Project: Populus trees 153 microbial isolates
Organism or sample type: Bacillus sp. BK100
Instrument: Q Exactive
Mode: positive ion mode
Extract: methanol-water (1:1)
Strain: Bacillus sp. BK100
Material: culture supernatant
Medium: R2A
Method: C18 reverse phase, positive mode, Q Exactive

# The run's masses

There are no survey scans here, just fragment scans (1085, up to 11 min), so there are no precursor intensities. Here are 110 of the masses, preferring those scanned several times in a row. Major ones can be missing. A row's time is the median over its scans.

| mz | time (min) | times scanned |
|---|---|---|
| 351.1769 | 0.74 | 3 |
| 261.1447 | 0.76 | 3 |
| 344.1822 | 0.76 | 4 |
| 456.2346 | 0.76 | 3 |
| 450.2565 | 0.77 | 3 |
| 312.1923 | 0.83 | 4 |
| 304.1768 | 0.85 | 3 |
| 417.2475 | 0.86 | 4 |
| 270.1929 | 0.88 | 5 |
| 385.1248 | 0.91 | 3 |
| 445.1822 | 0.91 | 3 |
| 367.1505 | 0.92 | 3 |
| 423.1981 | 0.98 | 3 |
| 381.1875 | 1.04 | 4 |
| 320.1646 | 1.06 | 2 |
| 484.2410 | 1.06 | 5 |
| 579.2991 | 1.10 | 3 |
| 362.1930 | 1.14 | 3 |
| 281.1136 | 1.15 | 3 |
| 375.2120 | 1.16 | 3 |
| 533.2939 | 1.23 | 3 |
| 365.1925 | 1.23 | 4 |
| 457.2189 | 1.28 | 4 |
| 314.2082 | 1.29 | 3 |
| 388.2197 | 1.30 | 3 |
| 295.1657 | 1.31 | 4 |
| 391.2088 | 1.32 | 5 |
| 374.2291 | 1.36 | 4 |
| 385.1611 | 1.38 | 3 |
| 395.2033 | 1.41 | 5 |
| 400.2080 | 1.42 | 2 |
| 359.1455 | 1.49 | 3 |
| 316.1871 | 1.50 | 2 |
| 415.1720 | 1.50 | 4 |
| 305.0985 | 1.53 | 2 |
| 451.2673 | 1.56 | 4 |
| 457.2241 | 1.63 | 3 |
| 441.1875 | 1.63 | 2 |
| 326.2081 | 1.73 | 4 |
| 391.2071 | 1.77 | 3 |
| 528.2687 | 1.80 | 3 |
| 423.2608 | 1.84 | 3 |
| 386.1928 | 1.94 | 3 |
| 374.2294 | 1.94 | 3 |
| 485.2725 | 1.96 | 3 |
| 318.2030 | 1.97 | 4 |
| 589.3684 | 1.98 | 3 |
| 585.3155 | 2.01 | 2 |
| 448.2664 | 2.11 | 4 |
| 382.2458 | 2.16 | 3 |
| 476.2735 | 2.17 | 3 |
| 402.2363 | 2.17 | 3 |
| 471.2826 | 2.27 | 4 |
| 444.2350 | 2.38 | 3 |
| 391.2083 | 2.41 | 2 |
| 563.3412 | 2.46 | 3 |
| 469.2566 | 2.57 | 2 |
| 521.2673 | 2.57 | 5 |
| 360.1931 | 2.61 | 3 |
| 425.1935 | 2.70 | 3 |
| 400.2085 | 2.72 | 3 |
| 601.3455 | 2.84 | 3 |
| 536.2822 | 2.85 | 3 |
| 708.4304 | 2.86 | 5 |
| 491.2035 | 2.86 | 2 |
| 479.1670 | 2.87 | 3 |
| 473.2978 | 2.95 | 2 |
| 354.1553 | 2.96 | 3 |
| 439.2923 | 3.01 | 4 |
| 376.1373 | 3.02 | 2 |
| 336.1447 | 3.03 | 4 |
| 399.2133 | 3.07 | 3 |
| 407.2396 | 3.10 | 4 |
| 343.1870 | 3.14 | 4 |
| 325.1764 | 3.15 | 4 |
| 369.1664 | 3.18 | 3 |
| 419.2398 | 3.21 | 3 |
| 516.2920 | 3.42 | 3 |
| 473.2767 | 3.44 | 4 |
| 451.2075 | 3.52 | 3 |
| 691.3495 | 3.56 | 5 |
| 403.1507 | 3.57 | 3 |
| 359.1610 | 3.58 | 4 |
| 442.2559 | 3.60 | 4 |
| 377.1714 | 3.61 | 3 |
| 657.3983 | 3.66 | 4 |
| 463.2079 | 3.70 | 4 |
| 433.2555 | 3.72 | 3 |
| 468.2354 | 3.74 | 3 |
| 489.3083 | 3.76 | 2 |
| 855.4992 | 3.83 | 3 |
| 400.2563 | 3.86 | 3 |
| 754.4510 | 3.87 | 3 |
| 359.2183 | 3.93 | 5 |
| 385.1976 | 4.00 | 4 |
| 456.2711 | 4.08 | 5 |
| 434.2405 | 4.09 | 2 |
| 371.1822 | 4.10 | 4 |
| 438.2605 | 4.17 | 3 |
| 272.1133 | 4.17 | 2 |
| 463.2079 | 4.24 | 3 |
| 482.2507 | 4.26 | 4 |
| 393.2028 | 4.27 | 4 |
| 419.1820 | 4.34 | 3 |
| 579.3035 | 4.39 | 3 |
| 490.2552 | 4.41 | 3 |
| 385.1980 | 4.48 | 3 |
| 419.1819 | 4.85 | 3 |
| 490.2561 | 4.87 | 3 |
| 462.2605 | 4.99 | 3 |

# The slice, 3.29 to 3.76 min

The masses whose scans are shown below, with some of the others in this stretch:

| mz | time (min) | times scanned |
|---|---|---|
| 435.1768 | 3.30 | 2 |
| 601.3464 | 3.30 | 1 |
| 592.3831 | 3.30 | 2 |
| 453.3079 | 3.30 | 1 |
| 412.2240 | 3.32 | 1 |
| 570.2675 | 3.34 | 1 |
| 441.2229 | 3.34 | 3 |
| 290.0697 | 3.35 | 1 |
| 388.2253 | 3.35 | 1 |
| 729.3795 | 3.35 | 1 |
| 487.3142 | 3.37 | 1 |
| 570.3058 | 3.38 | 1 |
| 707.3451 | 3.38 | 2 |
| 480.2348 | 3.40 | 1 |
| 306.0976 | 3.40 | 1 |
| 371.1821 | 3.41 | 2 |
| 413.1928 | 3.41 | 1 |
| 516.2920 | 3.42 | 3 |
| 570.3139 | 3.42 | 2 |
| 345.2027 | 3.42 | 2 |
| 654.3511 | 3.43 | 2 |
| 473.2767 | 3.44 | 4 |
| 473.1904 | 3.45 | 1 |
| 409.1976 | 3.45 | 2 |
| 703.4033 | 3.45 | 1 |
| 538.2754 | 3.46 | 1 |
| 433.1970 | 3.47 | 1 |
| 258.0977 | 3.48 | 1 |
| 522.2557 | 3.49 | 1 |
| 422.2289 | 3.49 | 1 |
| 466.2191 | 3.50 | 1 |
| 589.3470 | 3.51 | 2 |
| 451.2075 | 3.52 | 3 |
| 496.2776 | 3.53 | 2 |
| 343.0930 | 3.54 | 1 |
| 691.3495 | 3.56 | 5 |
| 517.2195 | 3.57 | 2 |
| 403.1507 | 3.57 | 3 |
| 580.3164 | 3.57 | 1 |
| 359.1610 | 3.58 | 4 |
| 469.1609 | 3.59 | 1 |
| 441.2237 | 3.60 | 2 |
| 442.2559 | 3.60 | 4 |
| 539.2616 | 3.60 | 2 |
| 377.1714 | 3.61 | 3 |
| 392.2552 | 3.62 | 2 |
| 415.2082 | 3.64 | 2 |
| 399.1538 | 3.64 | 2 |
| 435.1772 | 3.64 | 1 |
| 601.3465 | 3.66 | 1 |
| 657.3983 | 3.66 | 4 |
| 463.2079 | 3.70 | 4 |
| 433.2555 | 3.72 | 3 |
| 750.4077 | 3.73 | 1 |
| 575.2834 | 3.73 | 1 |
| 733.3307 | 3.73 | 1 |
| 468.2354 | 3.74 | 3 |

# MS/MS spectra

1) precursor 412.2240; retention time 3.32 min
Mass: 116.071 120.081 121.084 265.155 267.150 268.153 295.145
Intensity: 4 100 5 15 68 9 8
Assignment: [M+H]+ of C23H29N3O4; probably Phe-Phe-Val, CC(C)C(NC(=O)C(Cc1ccccc1)NC(=O)C(N)Cc1ccccc1)C(=O)O or a near isomer. Likely class: Carboxylic acids and derivatives.
Annotated peaks:
m/z 295.145 C18H19N2O2+
m/z 267.150 C17H19N2O+
m/z 265.155 C14H21N2O3+
m/z 116.071 C5H10NO2+

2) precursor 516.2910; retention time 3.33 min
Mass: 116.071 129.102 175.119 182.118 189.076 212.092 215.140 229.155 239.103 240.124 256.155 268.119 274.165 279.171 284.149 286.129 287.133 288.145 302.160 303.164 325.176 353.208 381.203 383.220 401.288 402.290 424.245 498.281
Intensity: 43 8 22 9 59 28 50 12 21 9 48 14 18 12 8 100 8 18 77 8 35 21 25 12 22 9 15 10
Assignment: Likely formula C24H41N3O9 ([M+H]+, ion C24H42N3O9+). A better scan would help confirm this.
Annotated peaks:
m/z 498.281 C24H40N3O8+ (loss of H2O)
m/z 424.245 C21H34N3O6+ (loss of C3H8O3)
m/z 383.220 C22H29N3O3+•
m/z 381.203 C19H29N2O6+
m/z 353.208 C18H29N2O5+
m/z 325.176 C16H25N2O5+
m/z 302.160 C14H24NO6+
m/z 288.145 C13H22NO6+
m/z 286.129 C13H20NO6+
m/z 284.149 C14H22NO5+
m/z 279.171 C15H23N2O3+
m/z 274.165 C13H24NO5+
m/z 268.119 C13H18NO5+
m/z 256.155 C13H22NO4+
m/z 240.124 C12H18NO4+
m/z 239.103 C11H15N2O4+
m/z 229.155 C11H21N2O3+
m/z 215.140 C10H19N2O3+
m/z 212.092 C10H14NO4+
m/z 189.076 C8H13O5+
m/z 182.118 C10H16NO2+
m/z 116.071 C5H10NO2+

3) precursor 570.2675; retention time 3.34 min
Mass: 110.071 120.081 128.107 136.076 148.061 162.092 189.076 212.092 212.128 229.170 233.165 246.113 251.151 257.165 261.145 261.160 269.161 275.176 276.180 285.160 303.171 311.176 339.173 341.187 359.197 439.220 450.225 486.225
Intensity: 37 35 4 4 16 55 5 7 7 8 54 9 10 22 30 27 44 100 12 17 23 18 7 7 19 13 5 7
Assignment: Fragments with one fitting formula: 148.061 C5H10NO4+, 110.071 C5H8N3+. Often a marker: 110.071 (histidine immonium); isomers are possible. No formula scored well. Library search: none.

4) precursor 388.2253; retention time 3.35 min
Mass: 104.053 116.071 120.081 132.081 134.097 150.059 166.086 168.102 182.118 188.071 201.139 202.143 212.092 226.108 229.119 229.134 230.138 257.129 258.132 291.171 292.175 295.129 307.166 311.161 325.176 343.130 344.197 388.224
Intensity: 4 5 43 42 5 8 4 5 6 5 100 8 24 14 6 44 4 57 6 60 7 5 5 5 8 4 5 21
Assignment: Likely formula C21H29N3O4 ([M+H]+, ion C21H30N3O4+).
Annotated peaks:
m/z 388.224 C21H30N3O4+ precursor
m/z 344.197 C19H26N3O3+ (loss of C2H4O)
m/z 307.166 C16H23N2O4+ (loss of C5H7N)
m/z 291.171 C16H23N2O3+ (loss of C5H7NO)
m/z 257.129 C15H17N2O2+
m/z 229.134 C14H17N2O+
m/z 229.119 C10H17N2O4+
m/z 226.108 C11H16NO4+
m/z 212.092 C10H14NO4+
m/z 201.139 C13H17N2+
m/z 188.071 C11H10NO2+
m/z 182.118 C10H16NO2+
m/z 168.102 C9H14NO2+
m/z 166.086 C9H12NO2+
m/z 134.097 C9H12N+
m/z 132.081 C9H10N+
m/z 116.071 C5H10NO2+

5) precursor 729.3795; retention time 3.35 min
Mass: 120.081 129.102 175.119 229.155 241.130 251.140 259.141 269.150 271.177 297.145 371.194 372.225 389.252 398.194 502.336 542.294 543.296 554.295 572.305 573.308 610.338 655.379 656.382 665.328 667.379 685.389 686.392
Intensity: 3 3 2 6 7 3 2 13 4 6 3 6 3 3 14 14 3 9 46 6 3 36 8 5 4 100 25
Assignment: Losses from the precursor: CO2 to 685.389, C2H2O3 to 655.379. No formula scored well. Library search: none.

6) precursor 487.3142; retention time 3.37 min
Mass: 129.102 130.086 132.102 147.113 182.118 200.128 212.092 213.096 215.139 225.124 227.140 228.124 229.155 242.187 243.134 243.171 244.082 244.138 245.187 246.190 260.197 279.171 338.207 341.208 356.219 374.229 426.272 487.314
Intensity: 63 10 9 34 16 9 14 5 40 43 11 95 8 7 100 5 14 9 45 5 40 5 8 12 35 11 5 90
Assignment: Best ion formula, uncertain: C23H43N4O7+. A better scan would help confirm this.
Annotated peaks:
m/z 487.314 C23H43N4O7+ precursor
m/z 374.229 C17H32N3O6+
m/z 356.219 C17H30N3O5+
m/z 341.208 C17H29N2O5+
m/z 338.207 C17H28N3O4+
m/z 279.171 C15H23N2O3+
m/z 260.197 C12H26N3O3+
m/z 245.187 C12H25N2O3+
m/z 244.082 C10H14NO6+
m/z 243.171 C12H23N2O3+
m/z 243.134 C11H19N2O4+
m/z 242.187 C12H24N3O2+
m/z 229.155 C11H21N2O3+
m/z 228.124 C11H18NO4+
m/z 227.140 C11H19N2O3+
m/z 225.124 C11H17N2O3+
m/z 215.139 C10H19N2O3+
m/z 212.092 C10H14NO4+
m/z 200.128 C10H18NO3+
m/z 182.118 C10H16NO2+
m/z 147.113 C6H15N2O2+
m/z 132.102 C6H14NO2+
m/z 130.086 C6H12NO2+

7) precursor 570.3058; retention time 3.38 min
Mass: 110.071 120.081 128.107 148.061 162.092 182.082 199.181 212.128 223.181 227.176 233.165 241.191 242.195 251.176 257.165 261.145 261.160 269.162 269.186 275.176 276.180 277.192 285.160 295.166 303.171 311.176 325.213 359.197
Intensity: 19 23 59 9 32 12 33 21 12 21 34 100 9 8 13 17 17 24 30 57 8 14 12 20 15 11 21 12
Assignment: Fragments with one fitting formula: 148.061 C5H10NO4+, 128.107 C7H14NO+, 110.071 C5H8N3+. Often a marker: 110.071 (histidine immonium); isomers are possible. Candidate ion formulas, none certain: C26H45N5O7P+ 0.27. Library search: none.

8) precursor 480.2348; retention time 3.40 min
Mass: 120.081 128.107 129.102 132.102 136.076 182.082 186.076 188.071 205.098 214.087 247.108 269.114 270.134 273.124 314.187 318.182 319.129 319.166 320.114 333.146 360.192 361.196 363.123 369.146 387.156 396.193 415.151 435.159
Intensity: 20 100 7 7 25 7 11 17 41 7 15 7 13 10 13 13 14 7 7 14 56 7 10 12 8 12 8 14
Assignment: Likely formula C23H33N3O8 ([M+H]+, ion C23H34N3O8+).
Annotated peaks:
m/z 396.193 C22H26N3O4+
m/z 387.156 C20H23N2O6+
m/z 369.146 C20H21N2O5+
m/z 360.192 C19H26N3O4+
m/z 333.146 C17H21N2O5+
m/z 320.114 C16H18NO6+
m/z 319.166 C17H23N2O4+
m/z 319.129 C16H19N2O5+
m/z 318.182 C17H24N3O3+
m/z 314.187 C18H24N3O2+
m/z 273.124 C15H17N2O3+
m/z 270.134 C13H20NO5+
m/z 269.114 C12H17N2O5+
m/z 247.108 C13H15N2O3+
m/z 214.087 C13H12NO2+
m/z 205.098 C11H13N2O2+
m/z 188.071 C11H10NO2+
m/z 186.076 C8H12NO4+
m/z 182.082 C9H12NO3+
m/z 136.076 C8H10NO+
m/z 132.102 C6H14NO2+
m/z 128.107 C7H14NO+

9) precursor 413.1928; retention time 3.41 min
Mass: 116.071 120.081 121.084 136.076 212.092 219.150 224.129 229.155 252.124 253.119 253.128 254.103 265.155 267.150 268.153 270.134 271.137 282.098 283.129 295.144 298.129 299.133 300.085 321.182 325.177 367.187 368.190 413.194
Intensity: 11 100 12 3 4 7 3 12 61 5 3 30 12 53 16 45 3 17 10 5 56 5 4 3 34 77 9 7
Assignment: Likely formula C19H28N2O8 ([M+H]+, ion C19H29N2O8+). A better scan would help confirm this.
Annotated peaks:
m/z 413.194 C19H29N2O8+ precursor
m/z 367.187 C18H27N2O6+ (loss of CH2O2)
m/z 325.177 C16H25N2O5+ (loss of C3H4O3)
m/z 298.129 C14H20NO6+
m/z 295.144 C18H19N2O2+
m/z 283.129 C13H19N2O5+
m/z 282.098 C13H16NO6+
m/z 270.134 C13H20NO5+
m/z 267.150 C17H19N2O+
m/z 265.155 C14H21N2O3+
m/z 254.103 C12H16NO5+
m/z 253.119 C12H17N2O4+
m/z 252.124 C13H18NO4+
m/z 229.155 C11H21N2O3+
m/z 219.150 C13H19N2O+
m/z 212.092 C10H14NO4+
m/z 116.071 C5H10NO2+

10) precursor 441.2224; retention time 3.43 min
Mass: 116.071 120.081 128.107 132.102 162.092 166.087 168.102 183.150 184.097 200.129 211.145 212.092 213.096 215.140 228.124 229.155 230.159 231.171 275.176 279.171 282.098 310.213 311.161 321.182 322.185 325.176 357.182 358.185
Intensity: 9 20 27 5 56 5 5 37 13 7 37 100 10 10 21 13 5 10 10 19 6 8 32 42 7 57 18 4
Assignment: Likely formula C21H32N2O8 ([M+H]+, ion C21H33N2O8+).
Annotated peaks:
m/z 357.182 C20H25N2O4+
m/z 325.176 C16H25N2O5+
m/z 321.182 C17H25N2O4+
m/z 311.161 C15H23N2O5+
m/z 282.098 C13H16NO6+
m/z 279.171 C15H23N2O3+
m/z 275.176 C16H23N2O2+
m/z 231.171 C11H23N2O3+
m/z 229.155 C11H21N2O3+
m/z 228.124 C11H18NO4+
m/z 215.140 C10H19N2O3+
m/z 212.092 C10H14NO4+
m/z 211.145 C11H19N2O2+
m/z 200.129 C10H18NO3+
m/z 184.097 C9H14NO3+
m/z 183.150 C10H19N2O+
m/z 168.102 C9H14NO2+
m/z 166.087 C9H12NO2+
m/z 162.092 C10H12NO+
m/z 132.102 C6H14NO2+
m/z 128.107 C7H14NO+
m/z 116.071 C5H10NO2+

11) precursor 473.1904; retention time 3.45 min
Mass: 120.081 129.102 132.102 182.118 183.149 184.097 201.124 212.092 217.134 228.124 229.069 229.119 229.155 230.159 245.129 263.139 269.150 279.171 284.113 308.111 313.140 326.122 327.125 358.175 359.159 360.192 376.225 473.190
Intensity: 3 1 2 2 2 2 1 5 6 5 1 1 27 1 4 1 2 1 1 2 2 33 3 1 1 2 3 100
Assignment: Likely formula C22H30N2O8 ([M+Na]+, ion C22H30N2NaO8+). This ion alone may not settle the call.
Annotated peaks:
m/z 473.190 C22H30N2NaO8+ precursor
m/z 326.122 C13H21NNaO7+
m/z 313.140 C14H21N2O6+
m/z 308.111 C13H19NNaO6+
m/z 269.150 C13H21N2O4+
m/z 245.129 C14H17N2O2+
m/z 229.155 C11H21N2O3+
m/z 228.124 C11H18NO4+
m/z 217.134 C13H17N2O+
m/z 212.092 C10H14NO4+
m/z 184.097 C9H14NO3+
m/z 183.149 C10H19N2O+
m/z 182.118 C10H16NO2+
m/z 132.102 C6H14NO2+

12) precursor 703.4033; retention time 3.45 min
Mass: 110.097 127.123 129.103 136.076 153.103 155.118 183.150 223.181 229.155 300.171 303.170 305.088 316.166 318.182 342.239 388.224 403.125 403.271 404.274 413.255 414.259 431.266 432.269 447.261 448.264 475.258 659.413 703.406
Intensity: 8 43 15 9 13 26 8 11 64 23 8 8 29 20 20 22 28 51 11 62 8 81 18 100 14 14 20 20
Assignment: Losses from the precursor: CO2 to 659.413. Fragments with one fitting formula: 155.118 C8H15N2O+, 153.103 C8H13N2O+, 136.076 C8H10NO+, 127.123 C7H15N2+, 110.097 C7H12N+. No formula scored well. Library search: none.

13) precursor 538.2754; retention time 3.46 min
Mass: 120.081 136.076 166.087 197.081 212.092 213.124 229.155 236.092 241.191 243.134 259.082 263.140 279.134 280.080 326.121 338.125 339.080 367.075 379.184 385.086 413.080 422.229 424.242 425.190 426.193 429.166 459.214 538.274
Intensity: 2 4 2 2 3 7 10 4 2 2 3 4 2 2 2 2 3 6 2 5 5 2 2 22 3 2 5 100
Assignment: Appears at about the same time as scan 2, and together they fit one molecule, C24H41N3O9, as [M+H]+ there and [M+Na]+ here. From this scan alone: Best ion formula, uncertain: C26H40N3O9+. A better scan would help confirm this.

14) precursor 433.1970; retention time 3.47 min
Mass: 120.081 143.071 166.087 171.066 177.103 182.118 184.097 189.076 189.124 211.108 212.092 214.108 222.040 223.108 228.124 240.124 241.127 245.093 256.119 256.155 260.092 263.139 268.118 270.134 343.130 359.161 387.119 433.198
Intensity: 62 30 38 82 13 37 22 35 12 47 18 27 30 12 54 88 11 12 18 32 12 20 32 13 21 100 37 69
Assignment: Likely formula C22H28N2O7 ([M+H]+, ion C22H29N2O7+).
Annotated peaks:
m/z 433.198 C22H29N2O7+ precursor
m/z 359.161 C19H23N2O5+ (loss of C3H6O2)
m/z 343.130 C18H19N2O5+ (loss of C4H10O2)
m/z 270.134 C13H20NO5+
m/z 268.118 C13H18NO5+
m/z 263.139 C14H19N2O3+
m/z 260.092 C14H14NO4+
m/z 256.155 C13H22NO4+
m/z 256.119 C12H18NO5+
m/z 245.093 C13H13N2O3+
m/z 240.124 C12H18NO4+
m/z 228.124 C11H18NO4+
m/z 223.108 C11H15N2O3+
m/z 222.040 C10H8NO5+
m/z 214.108 C10H16NO4+
m/z 212.092 C10H14NO4+
m/z 211.108 C10H15N2O3+
m/z 189.124 C8H17N2O3+
m/z 189.076 C8H13O5+
m/z 184.097 C9H14NO3+
m/z 182.118 C10H16NO2+
m/z 177.103 C10H13N2O+
m/z 171.066 C8H11O4+
m/z 166.087 C9H12NO2+
m/z 143.071 C7H11O3+

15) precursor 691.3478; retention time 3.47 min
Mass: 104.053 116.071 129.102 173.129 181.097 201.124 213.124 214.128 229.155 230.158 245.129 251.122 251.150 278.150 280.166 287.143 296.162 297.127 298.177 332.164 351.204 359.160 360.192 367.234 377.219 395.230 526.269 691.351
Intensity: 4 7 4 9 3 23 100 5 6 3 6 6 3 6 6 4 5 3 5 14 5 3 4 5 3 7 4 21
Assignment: Likely formula C33H50N6O8S ([M+H]+, ion C33H51N6O8S+).
Annotated peaks:
m/z 691.351 C33H51N6O8S+ precursor
m/z 395.230 C19H31N4O5+
m/z 351.204 C17H27N4O4+
m/z 298.177 C14H24N3O4+
m/z 296.162 C14H22N3O4+
m/z 280.166 C14H22N3O3+
m/z 278.150 C14H20N3O3+
m/z 251.122 C13H19N2OS+
m/z 245.129 C14H17N2O2+
m/z 229.155 C11H21N2O3+
m/z 213.124 C10H17N2O3+
m/z 201.124 C9H17N2O3+
m/z 173.129 C8H17N2O2+
m/z 116.071 C5H10NO2+
Structure candidates for C33H50N6O8S [M+H]+, most likely first:
0.15 CSCCC(NC(=O)C(NC(=O)C(N)C(C)O)C(C)C)C(=O)NC(Cc1ccccc1)C(=O)N1CCCC1C(=O)N1CCCC1C(=O)O (in silico)
0.85 not listed

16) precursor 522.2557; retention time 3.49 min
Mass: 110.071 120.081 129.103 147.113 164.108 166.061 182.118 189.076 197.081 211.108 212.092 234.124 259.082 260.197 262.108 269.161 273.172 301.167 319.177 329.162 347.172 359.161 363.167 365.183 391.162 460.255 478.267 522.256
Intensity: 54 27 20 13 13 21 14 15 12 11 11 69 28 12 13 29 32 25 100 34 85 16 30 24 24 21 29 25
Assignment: Best ion formula, uncertain: C24H36N5O8+. This spectrum alone may not be enough to confirm it.
Annotated peaks:
m/z 522.256 C24H36N5O8+ precursor
m/z 478.267 C23H36N5O6+ (loss of CO2)
m/z 460.255 C23H34N5O5+ (loss of CH2O3)
m/z 391.162 C18H23N4O6+
m/z 365.183 C17H25N4O5+
m/z 363.167 C17H23N4O5+
m/z 359.161 C19H23N2O5+
m/z 347.172 C17H23N4O4+
m/z 329.162 C17H21N4O3+
m/z 319.177 C16H23N4O3+
m/z 301.167 C16H21N4O2+
m/z 273.172 C15H21N4O+
m/z 269.161 C12H21N4O3+
m/z 260.197 C12H26N3O3+
m/z 234.124 C12H16N3O2+
m/z 212.092 C10H14NO4+
m/z 211.108 C10H15N2O3+
m/z 197.081 C10H13O4+
m/z 189.076 C8H13O5+
m/z 182.118 C10H16NO2+
m/z 166.061 C7H8N3O2+
m/z 164.108 C10H14NO+
m/z 147.113 C6H15N2O2+
m/z 110.071 C5H8N3+

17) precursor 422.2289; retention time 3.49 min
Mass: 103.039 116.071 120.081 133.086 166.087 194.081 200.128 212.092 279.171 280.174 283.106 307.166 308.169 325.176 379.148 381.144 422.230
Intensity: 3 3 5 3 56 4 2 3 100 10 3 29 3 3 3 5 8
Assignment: Likely formula C21H31N3O6 ([M+H]+, ion C21H32N3O6+).
Annotated peaks:
m/z 422.230 C21H32N3O6+ precursor
m/z 307.166 C16H23N2O4+
m/z 279.171 C15H23N2O3+
m/z 166.087 C9H12NO2+

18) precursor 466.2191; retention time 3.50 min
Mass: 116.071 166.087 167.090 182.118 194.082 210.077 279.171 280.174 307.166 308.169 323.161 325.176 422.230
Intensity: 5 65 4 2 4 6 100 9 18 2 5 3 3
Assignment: Likely formula C22H31N3O8 ([M+H]+, ion C22H32N3O8+). Likely class: Carboxylic acids and derivatives.
Annotated peaks:
m/z 323.161 C16H23N2O5+
m/z 307.166 C16H23N2O4+
m/z 279.171 C15H23N2O3+
m/z 210.077 C10H12NO4+
m/z 194.082 C10H12NO3+
m/z 166.087 C9H12NO2+
m/z 116.071 C5H10NO2+

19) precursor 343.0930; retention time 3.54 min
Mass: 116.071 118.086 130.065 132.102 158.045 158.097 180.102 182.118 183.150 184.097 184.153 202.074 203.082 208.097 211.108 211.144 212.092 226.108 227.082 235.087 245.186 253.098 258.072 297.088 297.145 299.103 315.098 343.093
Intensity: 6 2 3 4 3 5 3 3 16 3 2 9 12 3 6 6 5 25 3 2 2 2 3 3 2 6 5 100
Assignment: Likely metal adduct ion.

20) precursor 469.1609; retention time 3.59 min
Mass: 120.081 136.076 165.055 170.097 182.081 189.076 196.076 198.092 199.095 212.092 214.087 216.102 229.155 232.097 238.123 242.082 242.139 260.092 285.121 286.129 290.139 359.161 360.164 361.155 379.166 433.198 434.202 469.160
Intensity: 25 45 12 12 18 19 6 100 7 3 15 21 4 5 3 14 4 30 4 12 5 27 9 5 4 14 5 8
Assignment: Best ion formula, uncertain: C24H25N2O8+.
Annotated peaks:
m/z 469.160 C24H25N2O8+ precursor
m/z 379.166 C22H23N2O4+ (loss of C2H2O4)
m/z 361.155 C22H21N2O3+
m/z 290.139 C16H20NO4+
m/z 260.092 C14H14NO4+
m/z 242.082 C14H12NO3+
m/z 232.097 C13H14NO3+
m/z 216.102 C13H14NO2+
m/z 214.087 C13H12NO2+
m/z 198.092 C13H12NO+
m/z 196.076 C13H10NO+
m/z 189.076 C8H13O5+
m/z 182.081 C9H12NO3+
m/z 170.097 C12H12N+
m/z 165.055 C9H9O3+
m/z 136.076 C8H10NO+

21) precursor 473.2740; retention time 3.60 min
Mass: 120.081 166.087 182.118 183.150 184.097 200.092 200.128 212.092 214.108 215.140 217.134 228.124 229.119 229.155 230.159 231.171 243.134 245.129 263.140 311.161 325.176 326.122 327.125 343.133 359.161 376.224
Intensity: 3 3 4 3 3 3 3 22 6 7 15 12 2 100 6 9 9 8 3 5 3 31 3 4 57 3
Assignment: Best ion formula, uncertain: C25H37N4O5+. A better scan would help confirm this.
Annotated peaks:
m/z 359.161 C19H23N2O5+
m/z 311.161 C15H23N2O5+
m/z 245.129 C14H17N2O2+
m/z 243.134 C11H19N2O4+
m/z 231.171 C11H23N2O3+
m/z 229.155 C11H21N2O3+
m/z 228.124 C11H18NO4+
m/z 217.134 C13H17N2O+
m/z 215.140 C10H19N2O3+
m/z 214.108 C10H16NO4+
m/z 212.092 C10H14NO4+
m/z 182.118 C10H16NO2+

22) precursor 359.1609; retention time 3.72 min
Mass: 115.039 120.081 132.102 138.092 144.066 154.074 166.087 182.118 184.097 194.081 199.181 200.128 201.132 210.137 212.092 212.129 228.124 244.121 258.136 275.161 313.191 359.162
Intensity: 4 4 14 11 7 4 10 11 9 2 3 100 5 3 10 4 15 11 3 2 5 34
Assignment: Best ion formula, uncertain: C19H23N2O5+.
Annotated peaks:
m/z 359.162 C19H23N2O5+ precursor
m/z 244.121 C14H16N2O2+•
m/z 228.124 C11H18NO4+
m/z 212.129 C11H18NO3+
m/z 212.092 C10H14NO4+
m/z 200.128 C10H18NO3+
m/z 184.097 C9H14NO3+
m/z 182.118 C10H16NO2+
m/z 166.087 C9H12NO2+
m/z 144.066 C6H10NO3+
m/z 138.092 C8H12NO+
m/z 132.102 C6H14NO2+

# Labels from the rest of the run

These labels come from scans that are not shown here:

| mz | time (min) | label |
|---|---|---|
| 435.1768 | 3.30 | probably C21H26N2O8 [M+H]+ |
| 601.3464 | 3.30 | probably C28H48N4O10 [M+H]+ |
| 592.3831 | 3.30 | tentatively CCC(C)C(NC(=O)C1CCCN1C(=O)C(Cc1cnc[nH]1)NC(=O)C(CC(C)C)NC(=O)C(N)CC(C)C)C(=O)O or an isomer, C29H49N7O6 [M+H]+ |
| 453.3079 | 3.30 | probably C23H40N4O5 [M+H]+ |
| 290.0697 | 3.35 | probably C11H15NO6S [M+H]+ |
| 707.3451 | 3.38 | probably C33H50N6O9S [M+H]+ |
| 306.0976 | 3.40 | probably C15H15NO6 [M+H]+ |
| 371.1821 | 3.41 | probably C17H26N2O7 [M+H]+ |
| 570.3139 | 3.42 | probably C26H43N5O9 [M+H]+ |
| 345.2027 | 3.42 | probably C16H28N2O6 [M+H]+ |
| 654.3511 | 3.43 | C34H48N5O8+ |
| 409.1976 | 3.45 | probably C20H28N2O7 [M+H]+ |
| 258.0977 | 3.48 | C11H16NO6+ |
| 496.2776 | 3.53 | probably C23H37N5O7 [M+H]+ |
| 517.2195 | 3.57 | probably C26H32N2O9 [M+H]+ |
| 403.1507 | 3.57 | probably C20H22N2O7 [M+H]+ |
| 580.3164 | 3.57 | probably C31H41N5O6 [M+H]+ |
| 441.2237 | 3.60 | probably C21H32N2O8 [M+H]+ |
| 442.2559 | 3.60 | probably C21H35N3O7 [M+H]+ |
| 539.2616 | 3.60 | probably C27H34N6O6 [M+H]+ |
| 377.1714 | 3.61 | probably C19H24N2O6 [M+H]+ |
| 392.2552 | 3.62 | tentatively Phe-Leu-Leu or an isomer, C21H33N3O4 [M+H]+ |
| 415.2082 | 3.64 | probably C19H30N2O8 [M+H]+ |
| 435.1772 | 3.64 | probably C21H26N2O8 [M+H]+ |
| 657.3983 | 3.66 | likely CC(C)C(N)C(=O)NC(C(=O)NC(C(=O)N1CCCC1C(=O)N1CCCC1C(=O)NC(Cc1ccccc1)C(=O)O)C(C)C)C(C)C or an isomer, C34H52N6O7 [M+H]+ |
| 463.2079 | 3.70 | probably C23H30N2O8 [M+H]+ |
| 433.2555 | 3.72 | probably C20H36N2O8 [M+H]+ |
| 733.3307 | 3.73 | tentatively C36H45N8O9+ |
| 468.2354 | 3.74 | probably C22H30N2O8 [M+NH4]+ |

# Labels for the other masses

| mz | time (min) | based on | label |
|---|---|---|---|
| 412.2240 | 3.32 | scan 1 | likely Phe-Phe-Val or an isomer, C23H29N3O4 [M+H]+ |
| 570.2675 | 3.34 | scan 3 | no label |
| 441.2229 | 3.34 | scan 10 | probably C21H32N2O8 [M+H]+ |
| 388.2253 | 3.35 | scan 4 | probably C21H29N3O4 [M+H]+ |
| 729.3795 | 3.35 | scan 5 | no label |
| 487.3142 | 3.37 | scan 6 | tentatively C23H43N4O7+ |
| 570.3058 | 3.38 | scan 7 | no label |
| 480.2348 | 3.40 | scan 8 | probably C23H33N3O8 [M+H]+ |
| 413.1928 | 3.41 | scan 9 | probably C19H28N2O8 [M+H]+ |
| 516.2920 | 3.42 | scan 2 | probably C24H41N3O9 [M+H]+ |
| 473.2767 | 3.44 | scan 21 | tentatively C25H37N4O5+ |
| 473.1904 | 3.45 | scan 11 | probably C22H30N2O8 [M+Na]+ |
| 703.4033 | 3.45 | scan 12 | no label |
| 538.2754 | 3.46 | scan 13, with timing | tentatively C26H40N3O9+, though it may just be [M+Na]+ of the molecule that gives 516.2920 (C24H41N3O9) |
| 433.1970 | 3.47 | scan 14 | probably C22H28N2O7 [M+H]+ |
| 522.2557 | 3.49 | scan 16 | tentatively C24H36N5O8+ |
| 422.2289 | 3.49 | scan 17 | probably C21H31N3O6 [M+H]+ |
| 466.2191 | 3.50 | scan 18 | probably C22H31N3O8 [M+H]+ |
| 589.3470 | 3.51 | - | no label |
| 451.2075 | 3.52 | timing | probably [M+H]+ of the molecule that gives 473.1904 (C22H30N2O8) |
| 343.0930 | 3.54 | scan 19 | probably a metal adduct ion |
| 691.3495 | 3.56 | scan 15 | probably C33H50N6O8S [M+H]+ |
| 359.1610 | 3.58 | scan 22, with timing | probably [M+H-H2O]+ of the molecule that gives 377.1714 (C19H24N2O6) |
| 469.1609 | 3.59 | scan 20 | tentatively C24H25N2O8+ |
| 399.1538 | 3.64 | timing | probably [M+Na]+ of the molecule that gives 377.1714 (C19H24N2O6) |
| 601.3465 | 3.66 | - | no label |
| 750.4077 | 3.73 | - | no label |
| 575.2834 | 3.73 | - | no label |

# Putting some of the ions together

- At 3.45 min, 2 masses probably come from one molecule, C22H30N2O8: 473.1904 [M+Na]+ and 451.2075 [M+H]+.
- At 3.61 min, 3 masses probably come from one molecule, C19H24N2O6: 377.1714 [M+H]+, 399.1538 [M+Na]+ and 359.1610 [M+H-H2O]+.